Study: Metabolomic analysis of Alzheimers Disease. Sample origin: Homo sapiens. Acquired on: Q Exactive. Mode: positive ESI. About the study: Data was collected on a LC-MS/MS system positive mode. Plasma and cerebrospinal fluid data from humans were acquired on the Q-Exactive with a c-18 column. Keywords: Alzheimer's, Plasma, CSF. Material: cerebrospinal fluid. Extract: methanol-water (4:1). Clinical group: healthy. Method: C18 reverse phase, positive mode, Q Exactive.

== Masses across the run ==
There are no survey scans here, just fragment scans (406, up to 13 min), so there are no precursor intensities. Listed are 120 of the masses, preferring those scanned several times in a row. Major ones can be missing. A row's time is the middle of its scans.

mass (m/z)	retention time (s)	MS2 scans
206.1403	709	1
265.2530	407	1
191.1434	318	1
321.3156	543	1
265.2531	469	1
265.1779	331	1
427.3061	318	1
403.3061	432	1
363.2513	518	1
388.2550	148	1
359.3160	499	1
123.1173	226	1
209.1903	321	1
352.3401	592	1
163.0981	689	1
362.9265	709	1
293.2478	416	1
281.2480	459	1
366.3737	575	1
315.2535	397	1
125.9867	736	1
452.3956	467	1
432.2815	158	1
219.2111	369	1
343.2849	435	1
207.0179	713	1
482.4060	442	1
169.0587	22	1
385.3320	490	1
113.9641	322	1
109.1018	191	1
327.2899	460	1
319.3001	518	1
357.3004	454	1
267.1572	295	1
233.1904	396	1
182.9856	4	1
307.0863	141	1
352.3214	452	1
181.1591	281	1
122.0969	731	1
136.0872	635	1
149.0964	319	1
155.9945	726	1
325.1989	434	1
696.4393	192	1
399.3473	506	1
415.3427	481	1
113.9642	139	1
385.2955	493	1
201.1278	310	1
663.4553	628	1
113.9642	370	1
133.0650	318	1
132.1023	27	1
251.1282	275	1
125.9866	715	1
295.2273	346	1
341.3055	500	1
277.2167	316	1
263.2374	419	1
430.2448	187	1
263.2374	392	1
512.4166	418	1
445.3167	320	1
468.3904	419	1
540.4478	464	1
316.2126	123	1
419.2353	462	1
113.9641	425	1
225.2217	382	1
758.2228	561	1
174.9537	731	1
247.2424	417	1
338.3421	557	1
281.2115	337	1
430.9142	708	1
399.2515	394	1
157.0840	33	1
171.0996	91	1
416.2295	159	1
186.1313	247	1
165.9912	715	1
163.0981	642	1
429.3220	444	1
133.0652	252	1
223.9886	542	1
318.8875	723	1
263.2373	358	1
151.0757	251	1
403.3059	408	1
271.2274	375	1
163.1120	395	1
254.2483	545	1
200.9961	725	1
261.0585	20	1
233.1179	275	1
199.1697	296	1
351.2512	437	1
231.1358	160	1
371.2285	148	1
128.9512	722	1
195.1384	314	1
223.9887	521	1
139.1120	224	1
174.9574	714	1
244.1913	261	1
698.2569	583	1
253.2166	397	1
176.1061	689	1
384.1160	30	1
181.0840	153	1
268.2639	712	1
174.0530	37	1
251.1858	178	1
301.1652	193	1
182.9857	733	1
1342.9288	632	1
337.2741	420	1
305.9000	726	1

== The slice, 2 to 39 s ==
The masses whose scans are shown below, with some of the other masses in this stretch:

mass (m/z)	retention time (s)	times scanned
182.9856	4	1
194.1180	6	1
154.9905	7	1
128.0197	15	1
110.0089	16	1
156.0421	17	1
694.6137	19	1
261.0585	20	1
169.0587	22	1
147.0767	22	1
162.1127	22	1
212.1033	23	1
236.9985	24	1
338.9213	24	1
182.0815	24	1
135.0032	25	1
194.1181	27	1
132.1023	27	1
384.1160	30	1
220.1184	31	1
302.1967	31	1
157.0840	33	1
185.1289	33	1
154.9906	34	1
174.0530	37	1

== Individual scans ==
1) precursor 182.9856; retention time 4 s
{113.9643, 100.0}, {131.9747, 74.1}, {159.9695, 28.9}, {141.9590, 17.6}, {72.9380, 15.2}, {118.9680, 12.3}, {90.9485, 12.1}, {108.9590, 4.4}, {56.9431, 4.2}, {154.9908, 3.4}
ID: Reads as inorganic or metal-containing ion. Confidence 0.80.

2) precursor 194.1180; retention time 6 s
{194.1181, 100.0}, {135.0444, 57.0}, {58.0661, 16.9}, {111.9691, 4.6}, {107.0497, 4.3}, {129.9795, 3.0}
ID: Tentatively (4-carboxyphenyl)methyl-trimethylazanium, C[N+](C)(C)Cc1ccc(C(=O)O)cc1 (C11H16NO2, [M]+). Confidence 0.58.
Structure candidates for C11H16NO2 [M]+, most likely first: (4-carboxyphenyl)methyl-trimethylazanium, C[N+](C)(C)Cc1ccc(C(=O)O)cc1, p=0.58; (3-carboxyphenyl)methyl-trimethylazanium, C[N+](C)(C)Cc1cccc(C(=O)O)c1, p=0.06; none of these, p=0.36
Fragment ions: 58.0661 C3H8N+ (C8H8O2 lost); 107.0497 C7H7O+ (C4H9NO lost); 135.0444 C8H7O2+ (C3H9N lost); 194.1181 C11H16NO2+ precursor

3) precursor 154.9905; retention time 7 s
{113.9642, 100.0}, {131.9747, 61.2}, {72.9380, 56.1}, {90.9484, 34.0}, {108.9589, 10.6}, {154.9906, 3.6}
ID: Reads as inorganic or metal-containing ion. Confidence 0.80.

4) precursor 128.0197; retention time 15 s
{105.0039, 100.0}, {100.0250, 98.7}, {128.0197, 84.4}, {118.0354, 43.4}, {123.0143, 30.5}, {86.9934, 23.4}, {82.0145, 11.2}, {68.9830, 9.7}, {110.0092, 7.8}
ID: Likely magnesium adduct ion: MgC3H6NO3+. Confidence 0.73.

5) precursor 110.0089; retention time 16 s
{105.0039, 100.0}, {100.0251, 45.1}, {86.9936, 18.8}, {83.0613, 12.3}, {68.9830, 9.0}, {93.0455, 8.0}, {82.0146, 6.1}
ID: Likely magnesium adduct ion: MgC3H4NO2+. Confidence 0.80.

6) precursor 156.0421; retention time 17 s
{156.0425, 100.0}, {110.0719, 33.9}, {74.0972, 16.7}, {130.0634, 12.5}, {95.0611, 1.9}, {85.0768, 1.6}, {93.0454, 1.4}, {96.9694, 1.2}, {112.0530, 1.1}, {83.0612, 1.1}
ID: Best ion formula, uncertain: C3H11NO4P+. This spectrum alone may not be enough to confirm it.

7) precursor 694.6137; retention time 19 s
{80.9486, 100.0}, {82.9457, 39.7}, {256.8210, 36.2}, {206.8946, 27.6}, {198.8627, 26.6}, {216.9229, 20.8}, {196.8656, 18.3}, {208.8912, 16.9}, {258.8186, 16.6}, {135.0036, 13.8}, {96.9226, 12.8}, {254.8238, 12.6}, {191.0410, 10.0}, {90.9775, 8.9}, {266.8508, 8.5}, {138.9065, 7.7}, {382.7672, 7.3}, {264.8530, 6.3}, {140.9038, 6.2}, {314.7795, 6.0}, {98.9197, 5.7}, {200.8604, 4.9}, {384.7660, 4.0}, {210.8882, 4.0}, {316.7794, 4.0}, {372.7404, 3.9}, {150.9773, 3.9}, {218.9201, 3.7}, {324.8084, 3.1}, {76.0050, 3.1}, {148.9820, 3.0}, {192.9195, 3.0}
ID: Reads as inorganic or metal-containing ion. Confidence 0.65.

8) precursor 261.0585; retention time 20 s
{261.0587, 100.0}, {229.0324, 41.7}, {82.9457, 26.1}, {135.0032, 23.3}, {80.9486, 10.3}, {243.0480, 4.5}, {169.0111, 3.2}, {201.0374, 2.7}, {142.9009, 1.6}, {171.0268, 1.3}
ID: Ion C8H14NaO8+, likely [M+Na]+ of C8H14O8; structure open.

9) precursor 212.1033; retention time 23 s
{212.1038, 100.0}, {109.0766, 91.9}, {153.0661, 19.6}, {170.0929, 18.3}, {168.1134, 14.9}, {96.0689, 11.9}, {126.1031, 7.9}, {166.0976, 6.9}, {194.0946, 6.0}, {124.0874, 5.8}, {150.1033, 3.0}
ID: Likely N-Acetyl-3-methylhistidine, CC(=O)NC(Cc1cncn1C)C(=O)O (C9H13N3O3, [M+H]+). Confidence 0.71. Likely class: Carboxylic acids and derivatives.
Structure candidates for C9H13N3O3 [M+H]+, most likely first: N-Acetyl-3-methylhistidine, CC(=O)NC(Cc1cncn1C)C(=O)O, p=0.71; N-Acetyl-1-methyl-histidine, CC(=O)NC(Cc1cn(C)cn1)C(=O)O, p=0.07; none of these, p=0.22
Fragment ions: 109.0766 C6H9N2+ (C3H5NO3 lost); 124.0874 C6H10N3+ (C3H4O3 lost); 126.1031 C6H12N3+ (C3H2O3 lost); 153.0661 C7H9N2O2+ (C2H5NO lost); 166.0976 C8H12N3O+ (CH2O2 lost); 168.1134 C8H14N3O+ (CO2 lost); 170.0929 C7H12N3O2+ (C2H2O lost); 212.1038 C9H14N3O3+ precursor

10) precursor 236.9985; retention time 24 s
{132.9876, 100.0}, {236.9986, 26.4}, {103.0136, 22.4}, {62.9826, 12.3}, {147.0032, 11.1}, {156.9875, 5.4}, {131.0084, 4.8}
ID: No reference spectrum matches. Ranked ion formulas (unconfirmed): C7H10O5PS+ 0.30.

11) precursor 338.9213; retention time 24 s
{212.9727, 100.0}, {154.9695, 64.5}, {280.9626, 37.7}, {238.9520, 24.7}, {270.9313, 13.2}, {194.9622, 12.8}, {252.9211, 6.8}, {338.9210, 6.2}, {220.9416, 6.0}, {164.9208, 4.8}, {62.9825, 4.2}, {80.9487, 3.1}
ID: Reads as inorganic or metal-containing ion. Confidence 0.80.

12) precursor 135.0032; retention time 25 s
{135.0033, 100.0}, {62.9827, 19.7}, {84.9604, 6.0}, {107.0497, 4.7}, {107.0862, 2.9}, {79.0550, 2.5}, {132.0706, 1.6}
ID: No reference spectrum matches. Formula: undetermined.

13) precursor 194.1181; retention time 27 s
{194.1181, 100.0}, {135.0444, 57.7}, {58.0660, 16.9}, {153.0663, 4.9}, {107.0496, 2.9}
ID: Tentatively (4-carboxyphenyl)methyl-trimethylazanium, C[N+](C)(C)Cc1ccc(C(=O)O)cc1 (C11H16NO2, [M]+). Confidence 0.57.
Structure candidates for C11H16NO2 [M]+, most likely first: (4-carboxyphenyl)methyl-trimethylazanium, C[N+](C)(C)Cc1ccc(C(=O)O)cc1, p=0.57; (3-carboxyphenyl)methyl-trimethylazanium, C[N+](C)(C)Cc1cccc(C(=O)O)c1, p=0.06; none of these, p=0.37
Fragment ions: 58.0660 C3H8N+ (C8H8O2 lost); 107.0496 C7H7O+ (C4H9NO lost); 135.0444 C8H7O2+ (C3H9N lost); 194.1181 C11H16NO2+ precursor

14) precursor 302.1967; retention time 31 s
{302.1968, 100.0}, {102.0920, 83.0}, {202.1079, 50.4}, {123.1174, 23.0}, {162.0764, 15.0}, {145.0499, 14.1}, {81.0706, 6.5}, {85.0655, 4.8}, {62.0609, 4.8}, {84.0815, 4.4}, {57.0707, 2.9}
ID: Tentatively CC1(C)CC(OC(=O)CCC(=O)O)CC(C)(C)N1CCO or a related isomer (C15H27NO5, [M+H]+). Confidence 0.51.
Fragment ions: 62.0609 C2H8NO+; 81.0706 C6H9+; 84.0815 C5H10N+; 85.0655 C5H9O+; 102.0920 C5H12NO+; 123.1174 C9H15+ (C6H13NO5 lost); 145.0499 C6H9O4+ (C9H19NO lost); 162.0764 C6H12NO4+ (C9H16O lost); 202.1079 C9H16NO4+ (C6H12O lost); 302.1968 C15H28NO5+ precursor

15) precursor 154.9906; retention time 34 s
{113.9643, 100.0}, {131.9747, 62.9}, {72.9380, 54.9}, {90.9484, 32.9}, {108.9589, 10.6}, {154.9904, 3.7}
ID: Reads as inorganic or metal-containing ion. Confidence 0.80.

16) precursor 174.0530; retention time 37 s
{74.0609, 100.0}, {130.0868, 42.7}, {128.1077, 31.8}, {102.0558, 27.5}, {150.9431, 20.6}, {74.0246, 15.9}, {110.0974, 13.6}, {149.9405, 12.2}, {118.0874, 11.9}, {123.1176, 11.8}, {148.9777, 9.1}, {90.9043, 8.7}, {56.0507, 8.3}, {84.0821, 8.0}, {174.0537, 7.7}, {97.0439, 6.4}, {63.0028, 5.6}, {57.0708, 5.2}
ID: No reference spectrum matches. Formula: undetermined. Fragments with one fitting formula: 102.0558 C4H8NO2+, 74.0609 C3H8NO+, 74.0246 C2H4NO2+.

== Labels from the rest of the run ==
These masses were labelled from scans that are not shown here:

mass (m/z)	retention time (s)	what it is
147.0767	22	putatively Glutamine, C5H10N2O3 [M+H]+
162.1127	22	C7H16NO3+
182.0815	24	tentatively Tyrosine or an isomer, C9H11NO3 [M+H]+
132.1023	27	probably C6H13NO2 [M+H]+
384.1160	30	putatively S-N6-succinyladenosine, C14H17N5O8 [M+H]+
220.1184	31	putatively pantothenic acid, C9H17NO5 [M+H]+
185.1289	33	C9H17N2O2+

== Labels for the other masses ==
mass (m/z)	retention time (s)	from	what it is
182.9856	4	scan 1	probably an inorganic or metal-containing ion
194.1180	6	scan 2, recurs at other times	tentatively (4-carboxyphenyl)methyl-trimethylazanium, C11H16NO2 [M]+, usually a lab contaminant (perhaps background, or a peak's tail)
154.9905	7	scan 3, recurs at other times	probably an inorganic or metal-containing ion (perhaps background, or a peak's tail)
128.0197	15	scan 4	probably a magnesium adduct ion
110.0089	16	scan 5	probably a magnesium adduct ion
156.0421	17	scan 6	tentatively C3H11NO4P+
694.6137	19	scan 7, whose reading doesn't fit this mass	unknown
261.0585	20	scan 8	probably C8H14O8 [M+Na]+
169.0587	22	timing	probably [M+Na]+ of the molecule that gives 147.0767 (putatively Glutamine)
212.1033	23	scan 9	likely N-Acetyl-3-methylhistidine, C9H13N3O3 [M+H]+
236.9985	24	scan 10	unknown
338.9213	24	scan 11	probably an inorganic or metal-containing ion
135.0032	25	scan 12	unknown
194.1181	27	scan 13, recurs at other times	tentatively (4-carboxyphenyl)methyl-trimethylazanium, C11H16NO2 [M]+, usually a lab contaminant (perhaps background, or a peak's tail)
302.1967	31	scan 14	tentatively CC1(C)CC(OC(=O)CCC(=O)O)CC(C)(C)N1CCO or an isomer, C15H27NO5 [M+H]+, usually a lab contaminant
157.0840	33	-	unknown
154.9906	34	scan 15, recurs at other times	probably an inorganic or metal-containing ion (perhaps background, or a peak's tail)
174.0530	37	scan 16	unknown

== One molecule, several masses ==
- At 22 s, 2 masses probably come from one molecule, putatively Glutamine (C5H10N2O3): 147.0767 [M+H]+ and 169.0587 [M+Na]+.